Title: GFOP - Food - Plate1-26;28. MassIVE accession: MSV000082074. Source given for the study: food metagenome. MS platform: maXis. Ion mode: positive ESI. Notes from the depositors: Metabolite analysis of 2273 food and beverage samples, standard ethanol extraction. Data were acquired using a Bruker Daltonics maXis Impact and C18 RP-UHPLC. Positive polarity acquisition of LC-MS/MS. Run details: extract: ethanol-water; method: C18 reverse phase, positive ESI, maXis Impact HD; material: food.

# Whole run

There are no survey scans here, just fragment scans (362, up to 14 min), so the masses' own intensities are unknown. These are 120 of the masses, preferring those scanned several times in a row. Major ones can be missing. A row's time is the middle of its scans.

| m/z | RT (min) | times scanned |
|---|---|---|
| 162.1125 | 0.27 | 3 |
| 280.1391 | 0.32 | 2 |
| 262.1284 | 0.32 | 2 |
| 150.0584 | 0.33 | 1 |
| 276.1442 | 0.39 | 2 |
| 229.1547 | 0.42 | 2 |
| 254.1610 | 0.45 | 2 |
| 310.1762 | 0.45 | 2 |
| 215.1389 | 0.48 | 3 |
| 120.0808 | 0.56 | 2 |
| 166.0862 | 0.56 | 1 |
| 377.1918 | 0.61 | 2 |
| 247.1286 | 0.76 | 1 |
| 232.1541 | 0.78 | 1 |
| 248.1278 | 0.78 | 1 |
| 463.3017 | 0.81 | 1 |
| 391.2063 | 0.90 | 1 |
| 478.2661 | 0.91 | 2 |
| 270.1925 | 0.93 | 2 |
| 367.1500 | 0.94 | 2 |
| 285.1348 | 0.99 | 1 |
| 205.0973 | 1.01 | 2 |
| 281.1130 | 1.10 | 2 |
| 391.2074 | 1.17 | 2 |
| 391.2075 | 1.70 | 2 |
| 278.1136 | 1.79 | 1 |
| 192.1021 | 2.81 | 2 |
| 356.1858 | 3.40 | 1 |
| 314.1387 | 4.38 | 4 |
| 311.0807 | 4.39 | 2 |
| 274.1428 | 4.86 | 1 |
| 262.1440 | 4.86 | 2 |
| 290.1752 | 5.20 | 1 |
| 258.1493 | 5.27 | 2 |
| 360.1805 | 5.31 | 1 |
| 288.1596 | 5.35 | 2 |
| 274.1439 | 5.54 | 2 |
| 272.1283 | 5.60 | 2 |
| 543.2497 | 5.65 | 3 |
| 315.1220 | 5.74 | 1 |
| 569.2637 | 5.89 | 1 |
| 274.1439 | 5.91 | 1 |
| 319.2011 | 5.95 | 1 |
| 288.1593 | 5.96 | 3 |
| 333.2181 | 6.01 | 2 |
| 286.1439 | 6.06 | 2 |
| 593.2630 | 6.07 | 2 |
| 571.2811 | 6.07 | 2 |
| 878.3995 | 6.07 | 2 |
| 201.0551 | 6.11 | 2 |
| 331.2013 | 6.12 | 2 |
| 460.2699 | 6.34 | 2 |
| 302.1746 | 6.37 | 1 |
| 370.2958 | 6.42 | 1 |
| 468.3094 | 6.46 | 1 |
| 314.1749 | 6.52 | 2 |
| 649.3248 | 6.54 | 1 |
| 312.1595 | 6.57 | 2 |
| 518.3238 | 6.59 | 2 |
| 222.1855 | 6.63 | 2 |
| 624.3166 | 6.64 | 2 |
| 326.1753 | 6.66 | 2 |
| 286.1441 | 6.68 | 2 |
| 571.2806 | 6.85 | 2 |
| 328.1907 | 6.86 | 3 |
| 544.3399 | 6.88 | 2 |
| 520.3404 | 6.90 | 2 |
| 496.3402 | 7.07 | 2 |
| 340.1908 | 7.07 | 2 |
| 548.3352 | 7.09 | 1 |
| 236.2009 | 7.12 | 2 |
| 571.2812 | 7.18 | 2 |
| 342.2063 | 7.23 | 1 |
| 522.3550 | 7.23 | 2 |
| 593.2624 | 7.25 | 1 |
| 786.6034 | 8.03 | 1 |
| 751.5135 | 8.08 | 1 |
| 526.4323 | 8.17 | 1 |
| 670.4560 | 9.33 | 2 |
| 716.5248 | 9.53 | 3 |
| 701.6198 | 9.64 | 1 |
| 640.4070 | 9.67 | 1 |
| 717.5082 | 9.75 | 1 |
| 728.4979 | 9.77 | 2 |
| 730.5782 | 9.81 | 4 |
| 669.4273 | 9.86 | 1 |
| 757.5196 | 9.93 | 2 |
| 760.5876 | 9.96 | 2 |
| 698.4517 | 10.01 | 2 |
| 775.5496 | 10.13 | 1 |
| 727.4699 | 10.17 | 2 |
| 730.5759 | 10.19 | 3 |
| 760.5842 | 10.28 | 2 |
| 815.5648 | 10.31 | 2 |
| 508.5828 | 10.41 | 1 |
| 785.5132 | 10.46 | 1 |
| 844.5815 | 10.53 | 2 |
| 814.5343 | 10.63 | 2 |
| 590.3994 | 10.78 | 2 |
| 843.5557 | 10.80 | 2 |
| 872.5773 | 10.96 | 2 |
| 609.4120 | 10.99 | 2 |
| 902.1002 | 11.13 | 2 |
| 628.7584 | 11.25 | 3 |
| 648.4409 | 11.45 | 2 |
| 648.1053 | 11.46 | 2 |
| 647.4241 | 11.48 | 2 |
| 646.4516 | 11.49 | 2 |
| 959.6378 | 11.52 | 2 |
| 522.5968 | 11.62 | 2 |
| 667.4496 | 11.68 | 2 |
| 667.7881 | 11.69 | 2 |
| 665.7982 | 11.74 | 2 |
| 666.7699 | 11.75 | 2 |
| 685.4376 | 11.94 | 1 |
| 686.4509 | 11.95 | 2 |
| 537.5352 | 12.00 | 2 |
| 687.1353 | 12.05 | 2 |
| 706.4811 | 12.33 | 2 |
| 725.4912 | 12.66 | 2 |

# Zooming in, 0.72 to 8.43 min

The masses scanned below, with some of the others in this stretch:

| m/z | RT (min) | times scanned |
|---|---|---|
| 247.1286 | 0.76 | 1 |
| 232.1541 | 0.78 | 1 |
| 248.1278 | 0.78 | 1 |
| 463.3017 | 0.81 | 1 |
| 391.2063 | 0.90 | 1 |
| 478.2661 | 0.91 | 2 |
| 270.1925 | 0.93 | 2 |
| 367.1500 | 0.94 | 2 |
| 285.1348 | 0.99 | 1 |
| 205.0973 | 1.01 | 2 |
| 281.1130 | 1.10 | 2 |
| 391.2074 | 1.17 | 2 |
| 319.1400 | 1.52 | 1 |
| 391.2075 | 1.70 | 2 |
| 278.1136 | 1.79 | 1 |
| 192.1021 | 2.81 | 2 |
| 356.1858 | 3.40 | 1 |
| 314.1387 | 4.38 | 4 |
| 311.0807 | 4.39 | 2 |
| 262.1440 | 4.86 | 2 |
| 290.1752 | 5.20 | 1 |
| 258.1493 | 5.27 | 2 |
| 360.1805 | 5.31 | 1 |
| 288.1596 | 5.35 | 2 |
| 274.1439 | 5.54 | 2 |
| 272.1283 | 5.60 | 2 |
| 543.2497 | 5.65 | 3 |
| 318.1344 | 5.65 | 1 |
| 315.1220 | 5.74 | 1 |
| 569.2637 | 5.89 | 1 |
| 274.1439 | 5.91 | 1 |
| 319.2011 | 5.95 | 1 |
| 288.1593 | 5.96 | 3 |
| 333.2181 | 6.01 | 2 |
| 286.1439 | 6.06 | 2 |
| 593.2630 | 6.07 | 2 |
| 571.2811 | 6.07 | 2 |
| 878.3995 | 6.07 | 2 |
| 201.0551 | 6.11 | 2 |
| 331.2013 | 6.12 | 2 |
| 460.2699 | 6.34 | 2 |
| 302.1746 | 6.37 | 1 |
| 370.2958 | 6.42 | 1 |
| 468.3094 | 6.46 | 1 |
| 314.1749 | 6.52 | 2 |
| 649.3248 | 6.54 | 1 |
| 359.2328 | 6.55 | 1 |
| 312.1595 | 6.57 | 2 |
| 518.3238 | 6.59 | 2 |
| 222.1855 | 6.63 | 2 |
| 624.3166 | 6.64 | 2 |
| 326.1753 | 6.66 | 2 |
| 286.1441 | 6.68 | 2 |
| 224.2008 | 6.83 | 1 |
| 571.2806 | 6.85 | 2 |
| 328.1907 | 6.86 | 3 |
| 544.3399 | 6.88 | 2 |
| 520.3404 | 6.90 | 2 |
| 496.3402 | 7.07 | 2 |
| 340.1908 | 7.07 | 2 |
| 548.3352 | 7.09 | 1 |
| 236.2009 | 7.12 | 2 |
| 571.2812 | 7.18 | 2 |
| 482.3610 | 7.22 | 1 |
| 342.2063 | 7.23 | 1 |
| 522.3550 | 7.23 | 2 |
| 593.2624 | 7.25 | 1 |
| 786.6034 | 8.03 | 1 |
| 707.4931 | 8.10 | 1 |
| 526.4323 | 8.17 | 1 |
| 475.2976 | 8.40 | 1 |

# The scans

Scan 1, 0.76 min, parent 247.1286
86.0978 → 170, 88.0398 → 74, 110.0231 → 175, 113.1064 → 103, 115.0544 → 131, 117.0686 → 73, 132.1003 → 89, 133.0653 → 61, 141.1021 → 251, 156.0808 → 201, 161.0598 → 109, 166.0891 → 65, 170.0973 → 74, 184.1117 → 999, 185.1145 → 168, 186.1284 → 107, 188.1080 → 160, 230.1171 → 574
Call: Ion formula C10H19N2O5+; adduct and structure open. This scan alone may not settle the call. Some main peaks are unassigned, so the spectrum may be mixed.

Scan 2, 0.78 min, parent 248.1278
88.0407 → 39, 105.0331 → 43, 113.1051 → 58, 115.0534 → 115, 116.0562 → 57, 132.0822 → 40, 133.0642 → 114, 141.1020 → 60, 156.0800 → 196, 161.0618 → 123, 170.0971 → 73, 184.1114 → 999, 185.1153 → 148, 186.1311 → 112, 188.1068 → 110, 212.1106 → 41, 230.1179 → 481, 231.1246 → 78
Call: Precursor loses H2O to 230.1179, C2H4O2 to 188.1068, CH2O2 + H2O to 184.1114. By mass alone: 170.0971 C12H12N+.

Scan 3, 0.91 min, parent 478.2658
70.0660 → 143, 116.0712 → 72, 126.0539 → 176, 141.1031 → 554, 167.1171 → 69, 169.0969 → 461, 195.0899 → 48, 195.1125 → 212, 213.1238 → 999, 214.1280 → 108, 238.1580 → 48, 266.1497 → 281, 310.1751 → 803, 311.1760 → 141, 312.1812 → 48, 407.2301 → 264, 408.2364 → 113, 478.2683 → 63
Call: [M+H]+ of C23H35N5O6; probably CC(N)C(=O)N1CCCC1C(=O)N1CCCC1C(=O)N1CCCC1C(=O)N1CCCC1C(=O)O or a near isomer. (p = 0.74).
Assigned peaks:
  70.0660 C4H8N+
  116.0712 C5H10NO2+
  126.0539 C4H6N4O+•
  141.1031 C7H13N2O+
  169.0969 C8H13N2O2+
  195.1125 C10H15N2O2+
  213.1238 C10H17N2O3+
  266.1497 C13H20N3O3+
  407.2301 C20H31N4O5+ (C3H5NO lost)
  478.2683 C23H36N5O6+ precursor

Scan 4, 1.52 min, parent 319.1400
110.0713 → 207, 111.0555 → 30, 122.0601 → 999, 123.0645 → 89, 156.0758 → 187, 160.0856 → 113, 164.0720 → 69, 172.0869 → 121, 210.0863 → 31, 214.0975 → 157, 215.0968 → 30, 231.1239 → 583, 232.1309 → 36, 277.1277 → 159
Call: Ion C15H19N4O4+, likely [M+H]+ of C15H18N4O4; structure open. (p = 0.89). Class: Carboxylic acids and derivatives.
Structure candidates for C15H18N4O4 [M+H]+, most likely first:
  CC(=O)c1cccn1CCC(=O)NC(Cc1cnc[nH]1)C(=O)O (in silico), p=0.17
  not listed, p=0.83
Assigned peaks:
  110.0713 C5H8N3+
  122.0601 C7H8NO+
  172.0869 C10H10N3+
  214.0975 C12H12N3O+
  231.1239 C12H15N4O+ (C3H4O3 lost)

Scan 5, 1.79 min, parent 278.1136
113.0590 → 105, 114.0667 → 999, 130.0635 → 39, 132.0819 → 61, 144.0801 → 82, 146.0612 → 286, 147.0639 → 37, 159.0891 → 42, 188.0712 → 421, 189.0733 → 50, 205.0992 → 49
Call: Tentative composition C13H16N3O4+. This ion alone may not settle the call. (p = 0.77).
Assigned peaks:
  113.0590 C6H9O2+
  114.0667 C4H8N3O+
  132.0819 C9H10N+
  144.0801 C10H10N+
  146.0612 C9H8NO+
  188.0712 C11H10NO2+ (C2H6N2O2 lost)

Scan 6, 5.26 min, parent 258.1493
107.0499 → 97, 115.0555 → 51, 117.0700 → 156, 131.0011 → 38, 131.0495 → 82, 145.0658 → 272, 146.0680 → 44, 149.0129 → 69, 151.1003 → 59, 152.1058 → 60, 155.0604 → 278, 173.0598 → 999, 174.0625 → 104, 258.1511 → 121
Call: Tentative composition C16H20NO2+. This scan alone may not settle the call. (p = 0.86).
Assigned peaks:
  107.0499 C7H7O+
  117.0700 C9H9+
  131.0495 C9H7O+
  145.0658 C10H9O+
  173.0598 C11H9O2+ (C5H11N lost)
  258.1511 C16H20NO2+ precursor

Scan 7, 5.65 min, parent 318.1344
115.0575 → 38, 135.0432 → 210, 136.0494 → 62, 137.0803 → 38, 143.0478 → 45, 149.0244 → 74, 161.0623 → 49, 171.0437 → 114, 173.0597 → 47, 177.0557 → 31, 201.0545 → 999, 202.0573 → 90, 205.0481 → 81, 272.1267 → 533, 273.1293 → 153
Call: Tentative composition C17H20NO5+. This scan alone may not settle the call. (p = 0.74).
Assigned peaks:
  149.0244 C8H5O3+
  171.0437 C11H7O2+
  173.0597 C11H9O2+
  201.0545 C12H9O3+

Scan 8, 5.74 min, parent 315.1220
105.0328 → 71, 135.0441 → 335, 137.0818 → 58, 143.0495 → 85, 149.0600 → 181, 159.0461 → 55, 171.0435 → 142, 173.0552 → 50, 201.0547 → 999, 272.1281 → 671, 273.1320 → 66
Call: Tentatively Diethylene glycol dibenzoate, O=C(OCCOCCOC(=O)c1ccccc1)c1ccccc1 (C18H18O5, [M+H]+). This scan alone may not settle the call. (p = 0.59).
Structure candidates for C18H18O5 [M+H]+, most likely first:
  Diethylene glycol dibenzoate, O=C(OCCOCCOC(=O)c1ccccc1)c1ccccc1, p=0.59
  not listed, p=0.41
Assigned peaks:
  105.0328 C7H5O+
  135.0441 C8H7O2+
  143.0495 C10H7O+
  149.0600 C9H9O2+
  171.0435 C11H7O2+
  201.0547 C12H9O3+

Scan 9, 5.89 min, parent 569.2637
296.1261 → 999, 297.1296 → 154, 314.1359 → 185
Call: Tentative composition C32H38N2NaO6+. (p = 0.81).
Assigned peaks:
  296.1261 C16H19NNaO3+
  314.1359 C16H21NNaO4+

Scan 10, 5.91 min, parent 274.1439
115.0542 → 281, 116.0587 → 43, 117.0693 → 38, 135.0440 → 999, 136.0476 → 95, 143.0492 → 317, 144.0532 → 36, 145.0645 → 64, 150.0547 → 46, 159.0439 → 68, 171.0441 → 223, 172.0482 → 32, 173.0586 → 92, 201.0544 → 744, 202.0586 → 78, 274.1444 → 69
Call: Putatively Piperlonguminine (C16H19NO3, [M+H]+): O1COc2ccc(C=CC=CC(=O)NCC(C)C)cc21.
Assigned peaks:
  115.0542 C9H7+
  117.0693 C9H9+
  135.0440 C8H7O2+
  143.0492 C10H7O+
  145.0645 C10H9O+
  150.0547 C8H8NO2+
  159.0439 C10H7O2+
  171.0441 C11H7O2+
  201.0544 C12H9O3+ (C4H11N lost)
  274.1444 C16H20NO3+ precursor

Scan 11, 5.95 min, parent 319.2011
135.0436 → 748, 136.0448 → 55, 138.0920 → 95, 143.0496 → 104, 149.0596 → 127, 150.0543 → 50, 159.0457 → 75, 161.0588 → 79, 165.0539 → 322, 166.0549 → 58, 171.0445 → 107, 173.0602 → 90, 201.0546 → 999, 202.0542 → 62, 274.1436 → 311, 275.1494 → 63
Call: Precursor loses C2H7N to 274.1436. By mass alone: 138.0920 C8H12NO+.

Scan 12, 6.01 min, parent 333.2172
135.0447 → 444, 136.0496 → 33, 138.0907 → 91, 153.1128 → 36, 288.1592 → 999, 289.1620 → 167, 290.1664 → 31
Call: Precursor loses C2H7N to 288.1592. Candidate ion formulas, none certain: C19H29N2O3+, score 0.66. The first would be C19H28N2O3 as [M+H]+. If C19H29N2O3+: fragment formulas: 288.1592 C17H22NO3+, 138.0907 C8H12NO+, 135.0447 C8H7O2+.

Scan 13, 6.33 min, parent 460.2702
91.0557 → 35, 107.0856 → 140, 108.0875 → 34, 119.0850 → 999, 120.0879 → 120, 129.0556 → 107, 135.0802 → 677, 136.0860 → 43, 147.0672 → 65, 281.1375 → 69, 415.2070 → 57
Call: Tentative composition C26H38NO6+. This scan alone may not settle the call. (p = 0.69).
Assigned peaks:
  107.0856 C8H11+
  119.0850 C9H11+
  129.0556 C6H9O3+
  135.0802 C9H11O+

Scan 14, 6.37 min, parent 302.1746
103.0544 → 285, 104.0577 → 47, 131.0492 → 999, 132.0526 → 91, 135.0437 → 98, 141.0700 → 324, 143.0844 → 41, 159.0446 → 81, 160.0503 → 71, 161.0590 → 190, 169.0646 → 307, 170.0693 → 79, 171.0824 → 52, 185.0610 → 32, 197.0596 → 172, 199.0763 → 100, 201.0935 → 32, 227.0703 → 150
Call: Tentative composition C18H24NO3+. (p = 0.57).
Assigned peaks:
  103.0544 C8H7+
  131.0492 C9H7O+
  135.0437 C8H7O2+
  141.0700 C11H9+
  159.0446 C10H7O2+
  161.0590 C10H9O2+
  169.0646 C12H9O+
  199.0763 C13H11O2+

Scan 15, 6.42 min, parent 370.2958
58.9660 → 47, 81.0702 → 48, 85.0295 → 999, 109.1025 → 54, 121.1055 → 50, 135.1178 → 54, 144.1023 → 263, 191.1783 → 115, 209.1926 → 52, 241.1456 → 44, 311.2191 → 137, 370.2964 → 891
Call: Tentatively the lipid CAR 14:1 (C21H40NO4, [M]+). This scan alone may not settle the call. (p = 0.54).
Assigned peaks:
  81.0702 C6H9+
  85.0295 C4H5O2+
  135.1178 C10H15+
  144.1023 C7H14NO2+
  370.2964 C21H40NO4+ precursor

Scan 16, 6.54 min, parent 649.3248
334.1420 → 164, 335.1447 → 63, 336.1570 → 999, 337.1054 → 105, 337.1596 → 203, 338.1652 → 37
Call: Tentative composition C38H46N2NaO6+. (p = 0.83).
Assigned peaks:
  334.1420 C19H21NNaO3+
  336.1570 C19H23NNaO3+
  337.1054 C18H18NaO5+

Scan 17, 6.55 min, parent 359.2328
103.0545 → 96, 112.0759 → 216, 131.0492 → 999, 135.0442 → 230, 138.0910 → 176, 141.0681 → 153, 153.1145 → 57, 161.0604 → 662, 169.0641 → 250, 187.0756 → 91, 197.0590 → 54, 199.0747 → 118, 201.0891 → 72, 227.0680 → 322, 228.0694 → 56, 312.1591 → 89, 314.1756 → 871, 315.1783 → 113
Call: Precursor loses C2H7N to 314.1756. By mass alone: 112.0759 C6H10NO+, 103.0545 C8H7+. Candidate ion formulas, none certain: C21H31N2O3+, score 0.48.

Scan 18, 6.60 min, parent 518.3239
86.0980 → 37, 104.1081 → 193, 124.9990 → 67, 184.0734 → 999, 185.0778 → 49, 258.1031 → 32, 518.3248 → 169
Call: Ion formula C26H49NO7P+; adduct and structure open. (p = 0.94). Class: Glycerophospholipids. This scan alone may not settle the call.
Assigned peaks:
  104.1081 C5H14NO+
  124.9990 C2H6O4P+
  184.0734 C5H15NO4P+
  518.3248 C26H49NO7P+ precursor

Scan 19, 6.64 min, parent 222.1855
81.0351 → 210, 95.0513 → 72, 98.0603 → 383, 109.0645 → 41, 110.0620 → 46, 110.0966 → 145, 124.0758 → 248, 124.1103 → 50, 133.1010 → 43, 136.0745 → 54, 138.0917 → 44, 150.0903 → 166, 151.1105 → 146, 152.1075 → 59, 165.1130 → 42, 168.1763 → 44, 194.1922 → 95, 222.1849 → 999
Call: By mass alone: 152.1075 C9H14NO+, 138.0917 C8H12NO+, 133.1010 C10H13+, 124.0758 C7H10NO+, 110.0966 C7H12N+, 109.0645 C7H9O+, 98.0603 C5H8NO+.

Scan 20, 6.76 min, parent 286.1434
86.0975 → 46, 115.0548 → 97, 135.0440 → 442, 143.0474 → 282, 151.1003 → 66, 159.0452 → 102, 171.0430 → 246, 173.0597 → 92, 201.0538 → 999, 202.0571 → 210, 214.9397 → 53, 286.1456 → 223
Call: Tentative composition C17H20NO3+. May be an in-source fragment.

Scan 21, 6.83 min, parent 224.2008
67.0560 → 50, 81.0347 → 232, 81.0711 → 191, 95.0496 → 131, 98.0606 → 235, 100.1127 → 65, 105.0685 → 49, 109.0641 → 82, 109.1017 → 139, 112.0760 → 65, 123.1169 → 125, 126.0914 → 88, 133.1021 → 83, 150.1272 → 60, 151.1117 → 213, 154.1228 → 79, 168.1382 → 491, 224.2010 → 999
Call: Likely the lipid FA 10:2 amide of isobutylamine (C14H25NO, [M+H]+). (p = 0.77).
Assigned peaks:
  95.0496 C6H7O+
  98.0606 C5H8NO+
  100.1127 C6H14N+
  109.0641 C7H9O+
  109.1017 C8H13+
  112.0760 C6H10NO+
  123.1169 C9H15+
  126.0914 C7H12NO+ (C7H14 lost)
  150.1272 C10H16N+ (C4H10O lost)
  151.1117 C10H15O+ (C4H11N lost)
  154.1228 C9H16NO+ (C5H10 lost)
  168.1382 C10H18NO+ (C4H8 lost)
  224.2010 C14H26NO+ precursor

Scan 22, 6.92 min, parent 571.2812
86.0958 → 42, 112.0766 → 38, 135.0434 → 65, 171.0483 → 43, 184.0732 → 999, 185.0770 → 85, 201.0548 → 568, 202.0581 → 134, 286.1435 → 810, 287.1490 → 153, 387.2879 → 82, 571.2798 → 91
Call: Possibly a dimer of the ion at 286.1435. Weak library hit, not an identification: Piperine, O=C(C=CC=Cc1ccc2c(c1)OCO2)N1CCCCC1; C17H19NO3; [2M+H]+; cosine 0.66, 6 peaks.

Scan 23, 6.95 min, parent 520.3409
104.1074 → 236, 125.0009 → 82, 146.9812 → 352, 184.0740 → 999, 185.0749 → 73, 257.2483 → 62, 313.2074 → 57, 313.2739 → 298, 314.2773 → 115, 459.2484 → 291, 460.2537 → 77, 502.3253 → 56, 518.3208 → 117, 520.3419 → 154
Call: Tentative composition C26H51NO7P+. The call may need more than this one scan. (p = 0.54).
Assigned peaks:
  104.1074 C5H14NO+
  125.0009 C2H6O4P+
  184.0740 C5H15NO4P+
  257.2483 C16H33O2+
  313.2739 C19H37O3+
  520.3419 C26H51NO7P+ precursor

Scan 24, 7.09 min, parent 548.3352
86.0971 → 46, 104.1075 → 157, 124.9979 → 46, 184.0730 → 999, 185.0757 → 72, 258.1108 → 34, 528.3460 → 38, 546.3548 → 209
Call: Tentative composition C27H51NO8P+.
Assigned peaks:
  86.0971 C5H12N+
  104.1075 C5H14NO+
  184.0730 C5H15NO4P+

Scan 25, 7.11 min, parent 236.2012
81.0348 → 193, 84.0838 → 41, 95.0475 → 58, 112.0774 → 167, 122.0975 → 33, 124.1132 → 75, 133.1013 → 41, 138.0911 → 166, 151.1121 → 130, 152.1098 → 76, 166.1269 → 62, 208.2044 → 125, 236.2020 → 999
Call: By mass alone: 151.1121 C10H15O+, 133.1013 C10H13+.

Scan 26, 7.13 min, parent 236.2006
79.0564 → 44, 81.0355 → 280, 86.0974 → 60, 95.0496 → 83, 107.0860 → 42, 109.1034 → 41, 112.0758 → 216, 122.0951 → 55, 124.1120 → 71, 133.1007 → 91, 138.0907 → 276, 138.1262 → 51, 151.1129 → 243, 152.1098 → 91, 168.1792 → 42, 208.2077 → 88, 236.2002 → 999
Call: By mass alone: 124.1120 C8H14N+, 112.0758 C6H10NO+, 107.0860 C8H11+, 95.0496 C6H7O+.

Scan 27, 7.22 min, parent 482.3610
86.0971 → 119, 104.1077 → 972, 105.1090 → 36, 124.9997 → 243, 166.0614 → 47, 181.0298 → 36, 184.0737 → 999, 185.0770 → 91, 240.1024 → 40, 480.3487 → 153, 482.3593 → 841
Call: Likely the lipid LPC O-16:0 (C24H52NO6P, [M+H]+). (p = 0.75).
Assigned peaks:
  86.0971 C5H12N+
  104.1077 C5H14NO+
  124.9997 C2H6O4P+
  184.0737 C5H15NO4P+
  482.3593 C24H53NO6P+ precursor

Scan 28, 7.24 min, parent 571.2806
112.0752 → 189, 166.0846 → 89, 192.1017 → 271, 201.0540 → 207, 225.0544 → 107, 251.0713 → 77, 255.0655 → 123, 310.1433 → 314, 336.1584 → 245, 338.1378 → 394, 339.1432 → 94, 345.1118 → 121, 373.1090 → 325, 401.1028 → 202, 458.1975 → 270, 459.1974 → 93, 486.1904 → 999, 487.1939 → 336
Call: [M+H]+ of C34H38N2O6; a weak lead is O=C(C1C=CC(c2ccc3c(c2)OCO3)C(C=Cc2ccc3c(c2)OCO3)C1C(=O)N1CCCCC1)N1CCCCC1 or something close to it. (p = 0.51).
Structure candidates for C34H38N2O6 [M+H]+, most likely first:
  O=C(C1C=CC(c2ccc3c(c2)OCO3)C(C=Cc2ccc3c(c2)OCO3)C1C(=O)N1CCCCC1)N1CCCCC1, p=0.29
  O=C(C1C=CC(c2ccc3c(c2)OCO3)C(C(=O)N2CCCCC2)C1C=Cc1ccc2c(c1)OCO2)N1CCCCC1, p=0.13
  Pipercyclobutanamide A(rel), O=C(C=CC1C(C=Cc2ccc3c(c2)OCO3)C(C(=O)N2CCCCC2)C1c1ccc2c(c1)OCO2)N1CCCCC1, p=0.05
  O=C(C=CC1C(c2ccc3c(c2)OCO3)C=CC(C(=O)N2CCCCC2)C1c1ccc2c(c1)OCO2)N1CCCCC1, p=0.05
  O=C(C1C(C=Cc2ccc3c(c2)OCO3)C(C=Cc2ccc3c(c2)OCO3)C1C(=O)N1CCCCC1)N1CCCCC1, p=0.03
  not listed, p=0.45
Assigned peaks:
  112.0752 C6H10NO+
  192.1017 C11H14NO2+
  201.0540 C12H9O3+
  225.0544 C14H9O3+
  251.0713 C16H11O3+
  255.0655 C15H11O4+
  310.1433 C19H20NO3+
  336.1584 C18H24O6+•
  345.1118 C22H17O4+
  373.1090 C23H17O5+
  401.1028 C24H17O6+
  458.1975 C28H28NO5+
  459.1974 C32H27O3+
  486.1904 C29H28NO6+ (C5H11N lost)

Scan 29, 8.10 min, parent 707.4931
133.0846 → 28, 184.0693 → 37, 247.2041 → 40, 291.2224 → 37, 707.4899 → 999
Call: Tentative composition C35H72NaO12+. This ion alone may not settle the call.

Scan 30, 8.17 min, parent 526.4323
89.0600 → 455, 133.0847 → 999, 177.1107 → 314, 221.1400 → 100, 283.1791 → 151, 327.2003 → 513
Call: Ion formula C27H60NO8+; adduct and structure open. This scan alone may not settle the call.

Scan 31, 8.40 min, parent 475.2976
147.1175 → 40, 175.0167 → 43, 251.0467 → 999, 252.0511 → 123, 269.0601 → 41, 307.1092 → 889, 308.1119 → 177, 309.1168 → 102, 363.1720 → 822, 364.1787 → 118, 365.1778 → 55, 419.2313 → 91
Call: Ion C28H44O4P+, likely [M+H]+ of C28H43O4P; structure open. (p = 0.90).
Assigned peaks:
  147.1175 C11H15+
  175.0167 C6H8O4P+
  251.0467 C12H12O4P+
  307.1092 C16H20O4P+
  363.1720 C20H28O4P+

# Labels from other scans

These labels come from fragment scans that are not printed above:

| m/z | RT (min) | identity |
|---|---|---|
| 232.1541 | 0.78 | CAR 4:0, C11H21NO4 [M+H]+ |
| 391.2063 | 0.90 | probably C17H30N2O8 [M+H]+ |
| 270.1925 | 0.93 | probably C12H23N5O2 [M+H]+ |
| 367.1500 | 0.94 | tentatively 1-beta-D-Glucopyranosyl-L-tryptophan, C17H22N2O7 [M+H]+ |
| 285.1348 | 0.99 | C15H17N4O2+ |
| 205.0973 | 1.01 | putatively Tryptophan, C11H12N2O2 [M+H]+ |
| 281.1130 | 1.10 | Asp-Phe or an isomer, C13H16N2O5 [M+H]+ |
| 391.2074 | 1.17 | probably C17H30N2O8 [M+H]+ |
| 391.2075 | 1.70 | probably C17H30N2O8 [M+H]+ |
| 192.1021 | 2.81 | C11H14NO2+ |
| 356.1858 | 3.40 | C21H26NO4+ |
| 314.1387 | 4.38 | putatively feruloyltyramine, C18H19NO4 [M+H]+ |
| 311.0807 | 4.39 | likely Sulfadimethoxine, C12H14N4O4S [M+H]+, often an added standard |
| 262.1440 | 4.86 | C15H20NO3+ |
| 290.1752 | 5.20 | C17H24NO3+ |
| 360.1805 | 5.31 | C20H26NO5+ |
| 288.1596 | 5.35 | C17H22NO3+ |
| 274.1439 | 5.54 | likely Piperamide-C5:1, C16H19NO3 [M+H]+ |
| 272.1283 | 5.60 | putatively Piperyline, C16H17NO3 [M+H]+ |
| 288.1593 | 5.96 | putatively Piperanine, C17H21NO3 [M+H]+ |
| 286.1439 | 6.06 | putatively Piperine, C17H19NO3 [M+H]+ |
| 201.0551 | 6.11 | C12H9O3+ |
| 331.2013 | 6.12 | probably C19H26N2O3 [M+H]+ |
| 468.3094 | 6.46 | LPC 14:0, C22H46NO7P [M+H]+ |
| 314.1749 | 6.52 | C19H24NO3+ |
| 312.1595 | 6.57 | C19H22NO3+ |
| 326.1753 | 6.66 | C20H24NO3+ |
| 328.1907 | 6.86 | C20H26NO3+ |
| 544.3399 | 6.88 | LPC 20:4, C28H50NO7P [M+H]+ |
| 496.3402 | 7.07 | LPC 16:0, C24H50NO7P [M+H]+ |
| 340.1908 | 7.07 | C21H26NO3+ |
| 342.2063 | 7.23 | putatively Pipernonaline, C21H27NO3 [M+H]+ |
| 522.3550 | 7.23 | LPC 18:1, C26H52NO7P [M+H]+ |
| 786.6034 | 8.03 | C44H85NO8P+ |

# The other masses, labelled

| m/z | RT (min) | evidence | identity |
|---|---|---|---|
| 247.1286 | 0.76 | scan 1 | probably C10H19N2O5+ (the spectrum may be mixed) |
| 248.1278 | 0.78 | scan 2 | unassigned |
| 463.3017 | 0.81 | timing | probably [2M+H]+ of the molecule that gives 232.1541 (CAR 4:0) |
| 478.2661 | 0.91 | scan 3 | likely CC(N)C(=O)N1CCCC1C(=O)N1CCCC1C(=O)N1CCCC1C(=O)N1CCCC1C(=O)O or an isomer, C23H35N5O6 [M+H]+ |
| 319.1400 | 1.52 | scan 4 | probably C15H18N4O4 [M+H]+ |
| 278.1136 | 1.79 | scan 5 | tentatively C13H16N3O4+ |
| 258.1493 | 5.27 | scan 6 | tentatively C16H20NO2+ |
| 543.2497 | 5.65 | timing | probably [2M+H]+ of the molecule that gives 272.1283 (putatively Piperyline) |
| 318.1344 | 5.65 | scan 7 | tentatively C17H20NO5+ |
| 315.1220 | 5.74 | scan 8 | tentatively Diethylene glycol dibenzoate, C18H18O5 [M+H]+, usually a lab contaminant |
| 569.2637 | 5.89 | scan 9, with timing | probably [2M+Na]+ of the molecule that gives 274.1439 (putatively Piperlonguminine) |
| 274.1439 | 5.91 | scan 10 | putatively Piperlonguminine, C16H19NO3 [M+H]+ |
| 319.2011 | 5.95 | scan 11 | unassigned |
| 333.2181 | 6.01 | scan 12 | unassigned |
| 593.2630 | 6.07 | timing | probably [2M+Na]+ of the molecule that gives 286.1439 (putatively Piperine) |
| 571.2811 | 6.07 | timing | probably [2M+H]+ of the molecule that gives 286.1439 (putatively Piperine) |
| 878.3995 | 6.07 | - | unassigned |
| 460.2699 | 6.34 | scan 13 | tentatively C26H38NO6+ |
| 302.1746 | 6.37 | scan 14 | tentatively C18H24NO3+ |
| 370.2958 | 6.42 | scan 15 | tentatively CAR 14:1, C21H40NO4 [M]+ |
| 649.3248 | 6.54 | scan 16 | tentatively C38H46N2NaO6+ |
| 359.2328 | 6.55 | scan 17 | unassigned |
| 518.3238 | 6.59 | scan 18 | probably C26H49NO7P+ |
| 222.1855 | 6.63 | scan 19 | unassigned |
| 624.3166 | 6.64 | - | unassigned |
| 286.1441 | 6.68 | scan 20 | tentatively C17H20NO3+ |
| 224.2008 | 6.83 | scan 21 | likely FA 10:2 amide of isobutylamine, C14H25NO [M+H]+ |
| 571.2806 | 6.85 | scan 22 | unassigned |
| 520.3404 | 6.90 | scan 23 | tentatively C26H51NO7P+ |
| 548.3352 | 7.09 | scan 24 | tentatively C27H51NO8P+ |
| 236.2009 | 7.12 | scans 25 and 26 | unassigned |
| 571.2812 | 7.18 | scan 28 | tentatively O=C(C1C=CC(c2ccc3c(c2)OCO3)C(C=Cc2ccc3c(c2)OCO3)C1C(=O)N1CCCCC1)N1CCCCC1 or an isomer, C34H38N2O6 [M+H]+ |
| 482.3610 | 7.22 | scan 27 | likely LPC O-16:0, C24H52NO6P [M+H]+ |
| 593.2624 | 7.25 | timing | probably [M+Na]+ of the molecule that gives 571.2812 (C34H38N2O6) |
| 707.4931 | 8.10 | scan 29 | tentatively C35H72NaO12+ |
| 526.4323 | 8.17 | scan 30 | probably C27H60NO8+ |
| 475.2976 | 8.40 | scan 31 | probably C28H43O4P [M+H]+ |

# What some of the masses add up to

- At 0.78 min, 2 masses probably come from one molecule, CAR 4:0 (C11H21NO4): 232.1541 [M+H]+ and 463.3017 [2M+H]+.
- At 5.60 min, 2 masses probably come from one molecule, putatively Piperyline (C16H17NO3): 272.1283 [M+H]+ and 543.2497 [2M+H]+.
- At 5.91 min, 2 masses probably come from one molecule, putatively Piperlonguminine (C16H19NO3): 274.1439 [M+H]+ and 569.2637 [2M+Na]+.
- At 6.06 min, 3 masses probably come from one molecule, putatively Piperine (C17H19NO3): 286.1439 [M+H]+, 571.2811 [2M+H]+ and 593.2630 [2M+Na]+.
- At 7.18 min, 2 masses probably come from one molecule, tentatively O=C(C1C=CC(c2ccc3c(c2)OCO3)C(C=Cc2ccc3c(c2)OCO3)C1C(=O)N1CCCCC1)N1CCCCC1 or an isomer (C34H38N2O6): 571.2812 [M+H]+ and 593.2624 [M+Na]+.